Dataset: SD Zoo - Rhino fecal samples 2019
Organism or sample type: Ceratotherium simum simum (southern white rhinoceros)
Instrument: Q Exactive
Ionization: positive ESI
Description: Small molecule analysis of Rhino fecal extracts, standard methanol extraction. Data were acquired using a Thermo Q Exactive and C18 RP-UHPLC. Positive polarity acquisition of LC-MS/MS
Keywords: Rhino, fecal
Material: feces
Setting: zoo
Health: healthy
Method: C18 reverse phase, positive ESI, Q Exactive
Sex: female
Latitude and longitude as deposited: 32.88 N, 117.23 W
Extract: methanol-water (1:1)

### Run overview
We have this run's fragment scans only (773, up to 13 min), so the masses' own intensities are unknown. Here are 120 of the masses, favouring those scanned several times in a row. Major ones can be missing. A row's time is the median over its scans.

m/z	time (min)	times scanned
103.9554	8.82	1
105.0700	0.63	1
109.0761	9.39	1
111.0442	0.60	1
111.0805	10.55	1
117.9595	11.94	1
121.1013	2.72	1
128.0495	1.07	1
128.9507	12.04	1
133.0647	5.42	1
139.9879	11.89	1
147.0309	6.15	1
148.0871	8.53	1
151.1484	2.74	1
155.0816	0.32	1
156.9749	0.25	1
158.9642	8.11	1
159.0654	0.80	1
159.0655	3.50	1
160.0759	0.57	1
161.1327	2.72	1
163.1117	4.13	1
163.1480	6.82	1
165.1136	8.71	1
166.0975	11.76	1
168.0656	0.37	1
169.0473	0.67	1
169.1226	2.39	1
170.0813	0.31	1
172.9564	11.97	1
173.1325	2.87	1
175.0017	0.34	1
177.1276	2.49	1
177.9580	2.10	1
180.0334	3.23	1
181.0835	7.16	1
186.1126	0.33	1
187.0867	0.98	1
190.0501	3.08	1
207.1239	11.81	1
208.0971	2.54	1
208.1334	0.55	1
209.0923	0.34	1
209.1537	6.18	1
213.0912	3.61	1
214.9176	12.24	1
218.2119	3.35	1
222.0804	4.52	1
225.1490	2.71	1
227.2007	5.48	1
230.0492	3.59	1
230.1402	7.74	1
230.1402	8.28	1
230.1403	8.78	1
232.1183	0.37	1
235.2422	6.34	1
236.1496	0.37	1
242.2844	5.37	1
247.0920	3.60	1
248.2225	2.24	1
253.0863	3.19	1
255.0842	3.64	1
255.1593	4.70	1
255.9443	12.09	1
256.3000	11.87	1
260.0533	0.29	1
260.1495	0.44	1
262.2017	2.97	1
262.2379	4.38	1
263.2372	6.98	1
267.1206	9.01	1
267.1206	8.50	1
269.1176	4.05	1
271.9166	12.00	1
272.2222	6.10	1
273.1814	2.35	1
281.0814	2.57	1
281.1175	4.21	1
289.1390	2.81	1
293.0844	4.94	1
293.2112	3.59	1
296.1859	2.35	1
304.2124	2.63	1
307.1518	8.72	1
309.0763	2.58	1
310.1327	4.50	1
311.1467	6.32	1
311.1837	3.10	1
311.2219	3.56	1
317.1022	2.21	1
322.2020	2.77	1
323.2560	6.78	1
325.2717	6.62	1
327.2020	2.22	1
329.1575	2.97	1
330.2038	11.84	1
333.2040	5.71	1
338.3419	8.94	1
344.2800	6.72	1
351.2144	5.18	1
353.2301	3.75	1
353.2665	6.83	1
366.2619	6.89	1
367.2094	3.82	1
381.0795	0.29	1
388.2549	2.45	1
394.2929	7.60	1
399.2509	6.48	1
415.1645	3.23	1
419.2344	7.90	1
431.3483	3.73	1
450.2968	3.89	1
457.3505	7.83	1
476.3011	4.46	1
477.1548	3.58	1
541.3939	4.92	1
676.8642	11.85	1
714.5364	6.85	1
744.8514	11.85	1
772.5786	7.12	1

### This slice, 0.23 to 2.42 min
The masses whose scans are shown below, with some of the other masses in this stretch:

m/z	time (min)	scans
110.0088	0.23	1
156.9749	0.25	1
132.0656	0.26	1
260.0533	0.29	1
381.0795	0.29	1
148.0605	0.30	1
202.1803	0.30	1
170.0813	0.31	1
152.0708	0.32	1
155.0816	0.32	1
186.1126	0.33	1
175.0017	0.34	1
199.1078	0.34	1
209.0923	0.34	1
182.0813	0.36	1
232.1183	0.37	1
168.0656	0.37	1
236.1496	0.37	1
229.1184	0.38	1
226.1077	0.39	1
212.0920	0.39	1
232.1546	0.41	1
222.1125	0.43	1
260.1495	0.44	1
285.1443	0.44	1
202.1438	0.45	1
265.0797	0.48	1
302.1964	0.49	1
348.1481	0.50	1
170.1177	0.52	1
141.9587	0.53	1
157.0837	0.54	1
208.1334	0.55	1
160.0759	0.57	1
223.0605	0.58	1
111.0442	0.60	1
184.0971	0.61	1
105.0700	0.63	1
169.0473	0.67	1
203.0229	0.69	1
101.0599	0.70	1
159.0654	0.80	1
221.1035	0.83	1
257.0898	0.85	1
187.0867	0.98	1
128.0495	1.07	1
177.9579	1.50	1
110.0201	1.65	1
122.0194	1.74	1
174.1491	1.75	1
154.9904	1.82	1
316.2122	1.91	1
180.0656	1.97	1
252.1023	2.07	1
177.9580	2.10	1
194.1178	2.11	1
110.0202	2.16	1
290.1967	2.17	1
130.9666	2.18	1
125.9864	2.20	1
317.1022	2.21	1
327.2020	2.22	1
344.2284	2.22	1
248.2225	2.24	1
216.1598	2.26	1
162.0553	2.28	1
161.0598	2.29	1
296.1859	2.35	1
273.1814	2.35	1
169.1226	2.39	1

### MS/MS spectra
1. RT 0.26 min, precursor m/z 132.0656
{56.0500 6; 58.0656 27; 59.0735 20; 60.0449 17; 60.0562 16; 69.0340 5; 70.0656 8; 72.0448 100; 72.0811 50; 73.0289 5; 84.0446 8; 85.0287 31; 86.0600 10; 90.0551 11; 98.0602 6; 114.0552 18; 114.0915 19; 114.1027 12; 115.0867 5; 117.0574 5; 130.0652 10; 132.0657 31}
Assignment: The ion is C5H10NO3+.
Peak formulas, by exact mass: 56.0500 C3H6N+ | 58.0656 C3H8N+ | 60.0449 C2H6NO+ | 69.0340 C4H5O+ | 70.0656 C4H8N+ | 72.0448 C3H6NO+ | 73.0289 C3H5O2+ | 84.0446 C4H6NO+ | 85.0287 C4H5O2+ | 86.0600 C4H8NO+ | 90.0551 C3H8NO2+ | 114.0552 C5H8NO2+ | 132.0657 precursor

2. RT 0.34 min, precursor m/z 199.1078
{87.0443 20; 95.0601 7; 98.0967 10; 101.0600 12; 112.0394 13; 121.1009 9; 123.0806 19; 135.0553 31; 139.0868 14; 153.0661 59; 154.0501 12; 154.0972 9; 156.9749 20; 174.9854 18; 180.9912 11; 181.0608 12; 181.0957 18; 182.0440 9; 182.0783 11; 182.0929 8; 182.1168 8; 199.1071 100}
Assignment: The ion is C9H15N2O3+.
Peak formulas, by exact mass: 87.0443 C4H7O2+ | 95.0601 C5H7N2+ | 98.0967 C6H12N+ | 101.0600 C5H9O2+ | 112.0394 C5H6NO2+ | 123.0806 C8H11O+ | 135.0553 C7H7N2O+ | 139.0868 C7H11N2O+ | 153.0661 C7H9N2O2+ | 154.0501 C7H8NO3+ | 199.1071 precursor

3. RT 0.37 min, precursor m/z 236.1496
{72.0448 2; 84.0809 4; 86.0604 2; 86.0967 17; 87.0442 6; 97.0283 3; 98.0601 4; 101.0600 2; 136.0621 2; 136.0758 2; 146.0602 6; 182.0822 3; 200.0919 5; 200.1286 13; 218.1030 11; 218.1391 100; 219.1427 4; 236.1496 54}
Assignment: C10H22NO5+; most likely C10H21NO5 as [M+H]+. No structure assigned. Likely class: Organooxygen compounds.
Peak formulas, by exact mass: 86.0967 C5H12N+ | 87.0442 C4H7O2+ | 200.1286 C10H18NO3+ | 218.1391 C10H20NO4+ | 236.1496 precursor

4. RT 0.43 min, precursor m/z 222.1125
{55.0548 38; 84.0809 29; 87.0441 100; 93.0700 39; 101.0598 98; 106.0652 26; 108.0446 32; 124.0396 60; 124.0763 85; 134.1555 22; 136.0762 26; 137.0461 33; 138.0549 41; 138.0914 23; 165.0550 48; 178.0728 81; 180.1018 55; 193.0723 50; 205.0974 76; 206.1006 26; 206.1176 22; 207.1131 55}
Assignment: The ion is C12H16NO3+.
Peak formulas, by exact mass: 55.0548 C4H7+ | 84.0809 C5H10N+ | 87.0441 C4H7O2+ | 93.0700 C7H9+ | 101.0598 C5H9O2+ | 106.0652 C7H8N+ | 108.0446 C6H6NO+ | 124.0396 C6H6NO2+ | 124.0763 C7H10NO+ | 136.0762 C8H10NO+ | 138.0549 C7H8NO2+ | 138.0914 C8H12NO+ | 165.0550 C9H9O3+ | 180.1018 C10H14NO2+

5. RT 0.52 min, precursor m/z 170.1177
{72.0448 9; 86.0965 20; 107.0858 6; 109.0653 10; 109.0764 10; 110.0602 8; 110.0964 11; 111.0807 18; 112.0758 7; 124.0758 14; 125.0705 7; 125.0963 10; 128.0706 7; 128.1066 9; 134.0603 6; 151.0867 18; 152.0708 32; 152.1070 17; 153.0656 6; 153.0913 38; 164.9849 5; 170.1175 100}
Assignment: C9H16NO2+; most likely C9H15NO2 as [M+H]+. No structure assigned.
Peak formulas, by exact mass: 72.0448 C3H6NO+ | 86.0965 C5H12N+ | 107.0858 C8H11+ | 109.0653 C7H9O+ | 110.0602 C6H8NO+ | 110.0964 C7H12N+ | 111.0807 C7H11O+ | 112.0758 C6H10NO+ | 124.0758 C7H10NO+ | 125.0963 C8H13O+ | 128.0706 C6H10NO2+ | 128.1066 C7H14NO+ | 152.1070 C9H14NO+ | 153.0913 C9H13O2+ | 170.1175 precursor

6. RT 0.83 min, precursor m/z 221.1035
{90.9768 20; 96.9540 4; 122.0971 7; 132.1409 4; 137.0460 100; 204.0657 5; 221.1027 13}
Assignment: C10H13N4O2+; most likely C10H12N4O2 as [M+H]+. No structure assigned.
Peak formulas, by exact mass: 122.0971 C8H12N+ | 137.0460 C5H5N4O+ | 221.1027 precursor

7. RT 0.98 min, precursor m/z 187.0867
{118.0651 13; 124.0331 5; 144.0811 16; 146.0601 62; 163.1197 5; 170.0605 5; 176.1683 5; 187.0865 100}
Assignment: The ion is C11H11N2O+.
Peak formulas, by exact mass: 118.0651 C8H8N+ | 144.0811 C10H10N+ | 146.0601 C9H8NO+ | 170.0605 C11H8NO+ | 187.0865 precursor

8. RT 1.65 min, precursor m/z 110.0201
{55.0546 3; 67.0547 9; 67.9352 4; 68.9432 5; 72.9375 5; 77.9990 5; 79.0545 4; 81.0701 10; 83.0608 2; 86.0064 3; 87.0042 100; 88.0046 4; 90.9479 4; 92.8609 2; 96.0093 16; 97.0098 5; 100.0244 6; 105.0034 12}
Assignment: Reads as inorganic or metal-containing ion. A better scan would help confirm this.

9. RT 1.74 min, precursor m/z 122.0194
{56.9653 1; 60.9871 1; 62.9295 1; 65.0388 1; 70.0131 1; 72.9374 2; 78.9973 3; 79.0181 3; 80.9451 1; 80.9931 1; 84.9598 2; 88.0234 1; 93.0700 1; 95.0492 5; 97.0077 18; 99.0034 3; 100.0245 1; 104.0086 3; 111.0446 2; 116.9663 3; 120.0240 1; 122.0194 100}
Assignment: Mass differences fit H2O to 104.0086.

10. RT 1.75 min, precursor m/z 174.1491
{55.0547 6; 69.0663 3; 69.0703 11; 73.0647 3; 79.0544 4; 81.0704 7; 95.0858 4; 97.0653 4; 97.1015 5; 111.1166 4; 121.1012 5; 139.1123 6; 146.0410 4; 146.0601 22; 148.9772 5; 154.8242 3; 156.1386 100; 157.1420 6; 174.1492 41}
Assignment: Tentatively 9-aminononanoic acid, NCCCCCCCCC(=O)O (C9H19NO2, [M+H]+).
Peak formulas, by exact mass: 55.0547 C4H7+ | 69.0703 C5H9+ | 79.0544 C6H7+ | 81.0704 C6H9+ | 97.0653 C6H9O+ | 97.1015 C7H13+ | 121.1012 C9H13+ | 139.1123 C9H15O+ | 156.1386 C9H18NO+ | 174.1492 precursor
Structure candidates for C9H19NO2 [M+H]+, most likely first: 9-aminononanoic acid, NCCCCCCCCC(=O)O, p=63% | none of these, p=37%

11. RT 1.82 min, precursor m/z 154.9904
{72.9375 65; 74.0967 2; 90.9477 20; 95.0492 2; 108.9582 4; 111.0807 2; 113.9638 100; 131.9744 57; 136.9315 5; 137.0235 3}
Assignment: Reads as inorganic or metal-containing ion.

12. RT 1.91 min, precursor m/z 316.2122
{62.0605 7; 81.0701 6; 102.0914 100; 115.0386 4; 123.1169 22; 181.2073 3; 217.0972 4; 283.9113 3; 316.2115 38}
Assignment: C16H30NO5+; most likely C16H29NO5 as [M+H]+. No structure assigned. Likely class: Fatty Acyls.
Peak formulas, by exact mass: 62.0605 C2H8NO+ | 81.0701 C6H9+ | 102.0914 C5H12NO+ | 115.0386 C5H7O3+ | 123.1169 C9H15+ | 316.2115 precursor
Structure candidates for C16H29NO5 [M+H]+, most likely first: COC(=O)CCC(=O)OCCN1C(C)(C)CC(O)CC1(C)C, p=11% | CC1(C)CC(OC(=O)CCCC(=O)O)CC(C)(C)N1CCO (in silico), p=3% | COC(=O)CCC(=O)OC1CC(C)(C)N(CCO)C(C)(C)C1 (in silico), p=3% | none of these, p=83%

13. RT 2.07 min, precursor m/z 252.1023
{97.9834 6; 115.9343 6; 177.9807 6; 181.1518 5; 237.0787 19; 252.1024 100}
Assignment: Best ion formula, uncertain: C16H14NO2+. A better scan would help confirm this.

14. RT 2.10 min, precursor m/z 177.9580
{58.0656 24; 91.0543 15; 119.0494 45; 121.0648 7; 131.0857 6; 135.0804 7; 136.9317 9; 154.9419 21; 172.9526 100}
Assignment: Reads as inorganic or metal-containing ion. A better scan would help confirm this.

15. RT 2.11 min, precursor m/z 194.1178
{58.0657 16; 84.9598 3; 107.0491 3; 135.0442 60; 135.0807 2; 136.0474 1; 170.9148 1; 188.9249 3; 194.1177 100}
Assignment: Tentatively (4-carboxyphenyl)methyl-trimethylazanium, C[N+](C)(C)Cc1ccc(C(=O)O)cc1 (C11H16NO2, [M]+).
Peak formulas, by exact mass: 58.0657 C3H8N+ | 107.0491 C7H7O+ | 135.0442 C8H7O2+ | 194.1177 precursor
Structure candidates for C11H16NO2 [M]+, most likely first: (4-carboxyphenyl)methyl-trimethylazanium, C[N+](C)(C)Cc1ccc(C(=O)O)cc1, p=57% | (3-carboxyphenyl)methyl-trimethylazanium, C[N+](C)(C)Cc1cccc(C(=O)O)c1, p=6% | none of these, p=37%

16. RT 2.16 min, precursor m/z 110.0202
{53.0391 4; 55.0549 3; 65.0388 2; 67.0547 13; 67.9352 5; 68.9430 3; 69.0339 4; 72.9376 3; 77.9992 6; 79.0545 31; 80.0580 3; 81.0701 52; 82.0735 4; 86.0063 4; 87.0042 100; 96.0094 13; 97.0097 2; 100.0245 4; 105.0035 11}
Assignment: Reads as inorganic or metal-containing ion. A better scan would help confirm this.

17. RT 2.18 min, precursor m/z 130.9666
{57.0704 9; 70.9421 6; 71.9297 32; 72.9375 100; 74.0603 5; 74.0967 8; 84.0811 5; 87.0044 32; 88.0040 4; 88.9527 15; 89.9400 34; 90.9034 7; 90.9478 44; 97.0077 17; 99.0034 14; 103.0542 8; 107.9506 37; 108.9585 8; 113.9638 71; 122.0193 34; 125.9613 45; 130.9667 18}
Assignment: Reads as inorganic or metal-containing ion.

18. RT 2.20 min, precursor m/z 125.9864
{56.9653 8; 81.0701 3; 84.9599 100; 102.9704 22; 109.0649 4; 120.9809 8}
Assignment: Reads as calcium adduct ion (CaC3H4NO2+).

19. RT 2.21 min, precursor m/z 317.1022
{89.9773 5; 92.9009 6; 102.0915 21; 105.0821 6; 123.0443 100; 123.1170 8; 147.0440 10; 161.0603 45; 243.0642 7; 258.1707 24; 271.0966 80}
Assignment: C17H17O6+; most likely C17H16O6 as [M+H]+. No structure assigned.
Peak formulas, by exact mass: 123.0443 C7H7O2+ | 147.0440 C9H7O2+ | 161.0603 C10H9O2+ | 271.0966 C16H15O4+

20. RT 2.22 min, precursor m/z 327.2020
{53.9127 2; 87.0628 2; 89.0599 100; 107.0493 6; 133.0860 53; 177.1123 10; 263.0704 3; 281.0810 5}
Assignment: [M+H]+ of C14H30O8: heptaethylene glycol, OCCOCCOCCOCCOCCOCCOCCO. Likely class: Organooxygen compounds.
Peak formulas, by exact mass: 89.0599 C4H9O2+ (*CCOCCO) | 107.0493 C7H7O+ | 133.0860 C6H13O3+ (*CCOCCOCCO) | 177.1123 C8H17O4+ (*CCOCCOCCOCCO)
Structure candidates for C14H30O8 [M+H]+, most likely first: heptaethylene glycol, OCCOCCOCCOCCOCCOCCOCCO, p=96% | none of these, p=4%

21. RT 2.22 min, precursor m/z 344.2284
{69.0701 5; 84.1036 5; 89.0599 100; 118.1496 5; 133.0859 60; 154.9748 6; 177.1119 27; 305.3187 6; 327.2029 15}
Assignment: Appears at about the same time as scan 20, and together they fit one molecule, C14H30O8, as [M+H]+ there and [M+NH4]+ here. [M+NH4]+ of C14H30O8: heptaethylene glycol, OCCOCCOCCOCCOCCOCCOCCO. Likely class: Organooxygen compounds.
Peak formulas, by exact mass: 69.0701 C5H9+ | 89.0599 C4H9O2+ (*CCOCCO) | 133.0859 C6H13O3+ (*CCOCCOCCO) | 177.1119 C8H17O4+ (*CCOCCOCCOCCO)
Structure candidates for C14H30O8 [M+NH4]+, most likely first: heptaethylene glycol, OCCOCCOCCOCCOCCOCCOCCO, p=94% | none of these, p=6%

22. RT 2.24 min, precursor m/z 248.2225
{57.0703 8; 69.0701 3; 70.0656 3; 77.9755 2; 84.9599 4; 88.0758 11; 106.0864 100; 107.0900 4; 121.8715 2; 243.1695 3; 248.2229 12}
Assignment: C13H30NO3+; most likely C13H29NO3 as [M+H]+. No structure assigned. Likely class: Organonitrogen compounds.
Peak formulas, by exact mass: 57.0703 C4H9+ | 88.0758 C4H10NO+ | 106.0864 C4H12NO2+ | 248.2229 precursor

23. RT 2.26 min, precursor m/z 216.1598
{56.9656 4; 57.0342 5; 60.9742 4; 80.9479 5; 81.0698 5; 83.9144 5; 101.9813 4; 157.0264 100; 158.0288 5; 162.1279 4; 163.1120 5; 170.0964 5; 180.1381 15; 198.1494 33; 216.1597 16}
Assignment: Best ion formula, uncertain: C11H22NO3+. Much of the strong signal is not assigned to this ion.

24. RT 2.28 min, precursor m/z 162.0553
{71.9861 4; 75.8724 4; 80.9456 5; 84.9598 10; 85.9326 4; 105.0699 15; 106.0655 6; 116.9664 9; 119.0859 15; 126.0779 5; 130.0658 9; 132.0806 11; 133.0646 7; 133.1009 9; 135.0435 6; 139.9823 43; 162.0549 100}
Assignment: Best ion formula, uncertain: C9H8NO2+. A better scan would help confirm this.

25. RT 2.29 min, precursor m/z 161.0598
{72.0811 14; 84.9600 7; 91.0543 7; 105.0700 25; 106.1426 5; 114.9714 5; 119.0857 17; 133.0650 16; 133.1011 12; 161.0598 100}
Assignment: The ion is C10H9O2+.

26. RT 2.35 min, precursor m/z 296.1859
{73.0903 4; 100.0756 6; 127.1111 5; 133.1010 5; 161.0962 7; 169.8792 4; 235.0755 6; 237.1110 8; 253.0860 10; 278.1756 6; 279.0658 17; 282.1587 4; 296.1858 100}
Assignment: The ion is C16H26NO4+. A better scan would help confirm this.

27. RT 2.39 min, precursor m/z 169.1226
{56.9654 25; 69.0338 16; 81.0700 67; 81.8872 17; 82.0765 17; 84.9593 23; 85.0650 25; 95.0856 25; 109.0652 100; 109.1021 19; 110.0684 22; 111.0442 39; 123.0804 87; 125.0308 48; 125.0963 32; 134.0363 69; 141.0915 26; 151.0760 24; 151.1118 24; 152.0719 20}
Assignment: C10H17O2+; most likely C10H16O2 as [M+H]+. No structure assigned.
Peak formulas, by exact mass: 69.0338 C4H5O+ | 81.0700 C6H9+ | 85.0650 C5H9O+ | 95.0856 C7H11+ | 109.0652 C7H9O+ | 109.1021 C8H13+ | 111.0442 C6H7O2+ | 123.0804 C8H11O+ | 125.0963 C8H13O+ | 141.0915 C8H13O2+ | 151.1118 C10H15O+
Structure candidates for C10H16O2 [M+H]+, most likely first: Massoia lactone, CCCCCC1CC=CC(=O)O1, p=22% | 2-(1-hydroxy-2-methylpropyl)cyclohex-2-en-1-one, CC(C)C(O)C1=CCCCC1=O, p=3% | none of these, p=75%

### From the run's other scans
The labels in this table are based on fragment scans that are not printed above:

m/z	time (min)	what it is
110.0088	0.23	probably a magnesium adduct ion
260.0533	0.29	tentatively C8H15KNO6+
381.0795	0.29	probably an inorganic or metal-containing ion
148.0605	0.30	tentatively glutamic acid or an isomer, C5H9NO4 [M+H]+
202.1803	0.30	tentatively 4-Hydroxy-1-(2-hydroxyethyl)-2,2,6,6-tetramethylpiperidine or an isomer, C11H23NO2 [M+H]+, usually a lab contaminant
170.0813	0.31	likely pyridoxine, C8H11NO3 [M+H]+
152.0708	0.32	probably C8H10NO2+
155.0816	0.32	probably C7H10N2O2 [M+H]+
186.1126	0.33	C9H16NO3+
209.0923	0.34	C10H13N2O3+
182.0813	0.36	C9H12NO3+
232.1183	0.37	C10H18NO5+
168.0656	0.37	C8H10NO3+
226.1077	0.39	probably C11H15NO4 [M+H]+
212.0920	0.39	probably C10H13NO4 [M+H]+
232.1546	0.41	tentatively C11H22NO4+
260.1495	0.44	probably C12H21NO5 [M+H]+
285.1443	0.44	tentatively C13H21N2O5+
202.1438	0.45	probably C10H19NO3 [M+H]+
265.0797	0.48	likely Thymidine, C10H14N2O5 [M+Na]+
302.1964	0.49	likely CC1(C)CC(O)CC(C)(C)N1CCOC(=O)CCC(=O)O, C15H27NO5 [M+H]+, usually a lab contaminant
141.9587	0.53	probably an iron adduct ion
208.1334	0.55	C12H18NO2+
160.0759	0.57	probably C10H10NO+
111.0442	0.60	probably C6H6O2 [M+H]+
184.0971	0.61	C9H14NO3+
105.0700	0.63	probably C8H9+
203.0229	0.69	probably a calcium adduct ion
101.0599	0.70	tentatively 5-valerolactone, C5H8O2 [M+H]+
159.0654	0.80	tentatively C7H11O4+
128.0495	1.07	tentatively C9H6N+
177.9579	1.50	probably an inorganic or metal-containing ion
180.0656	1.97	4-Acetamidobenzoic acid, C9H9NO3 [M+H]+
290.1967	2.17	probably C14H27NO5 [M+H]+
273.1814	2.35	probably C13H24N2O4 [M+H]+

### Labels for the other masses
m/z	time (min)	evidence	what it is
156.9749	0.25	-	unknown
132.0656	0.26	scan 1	C5H10NO3+
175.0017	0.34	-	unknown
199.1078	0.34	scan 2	C9H15N2O3+
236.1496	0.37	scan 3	probably C10H21NO5 [M+H]+
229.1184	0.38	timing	probably [M+NH4]+ of the molecule that gives 212.0920 (C10H13NO4)
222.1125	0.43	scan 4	C12H16NO3+
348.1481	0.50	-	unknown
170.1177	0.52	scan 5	probably C9H15NO2 [M+H]+
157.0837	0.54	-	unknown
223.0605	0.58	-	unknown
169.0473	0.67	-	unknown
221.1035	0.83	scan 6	probably C10H12N4O2 [M+H]+
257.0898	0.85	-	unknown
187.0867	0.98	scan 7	C11H11N2O+
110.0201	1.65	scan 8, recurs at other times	probably an inorganic or metal-containing ion (perhaps background, or a peak's tail)
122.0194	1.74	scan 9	unknown
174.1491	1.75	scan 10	tentatively 9-aminononanoic acid, C9H19NO2 [M+H]+
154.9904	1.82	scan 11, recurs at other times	probably an inorganic or metal-containing ion (perhaps background, or a peak's tail)
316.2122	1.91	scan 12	probably C16H29NO5 [M+H]+
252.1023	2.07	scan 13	tentatively C16H14NO2+
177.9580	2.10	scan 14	probably an inorganic or metal-containing ion
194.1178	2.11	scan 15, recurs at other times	tentatively (4-carboxyphenyl)methyl-trimethylazanium, C11H16NO2 [M]+, usually a lab contaminant (perhaps background, or a peak's tail)
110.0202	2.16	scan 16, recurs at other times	probably an inorganic or metal-containing ion (perhaps background, or a peak's tail)
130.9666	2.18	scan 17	probably an inorganic or metal-containing ion
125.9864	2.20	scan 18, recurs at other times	probably a calcium adduct ion (perhaps background, or a peak's tail)
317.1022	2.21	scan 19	probably C17H16O6 [M+H]+
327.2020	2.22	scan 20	heptaethylene glycol, C14H30O8 [M+H]+, usually a lab contaminant
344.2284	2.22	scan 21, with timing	probably [M+NH4]+ of the molecule that gives 327.2020 (heptaethylene glycol), usually a lab contaminant
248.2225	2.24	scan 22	probably C13H29NO3 [M+H]+
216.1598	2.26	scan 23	tentatively C11H22NO3+ (the spectrum may be mixed)
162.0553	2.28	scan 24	tentatively C9H8NO2+
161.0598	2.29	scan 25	probably C10H9O2+
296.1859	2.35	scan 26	probably C16H26NO4+
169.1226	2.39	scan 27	probably C10H16O2 [M+H]+

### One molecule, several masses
- At 0.39 min, 2 masses probably come from one molecule, C10H13NO4: 212.0920 [M+H]+ and 229.1184 [M+NH4]+.
- At 2.22 min, 2 masses probably come from one molecule, heptaethylene glycol (C14H30O8), usually a lab contaminant: 327.2020 [M+H]+ and 344.2284 [M+NH4]+.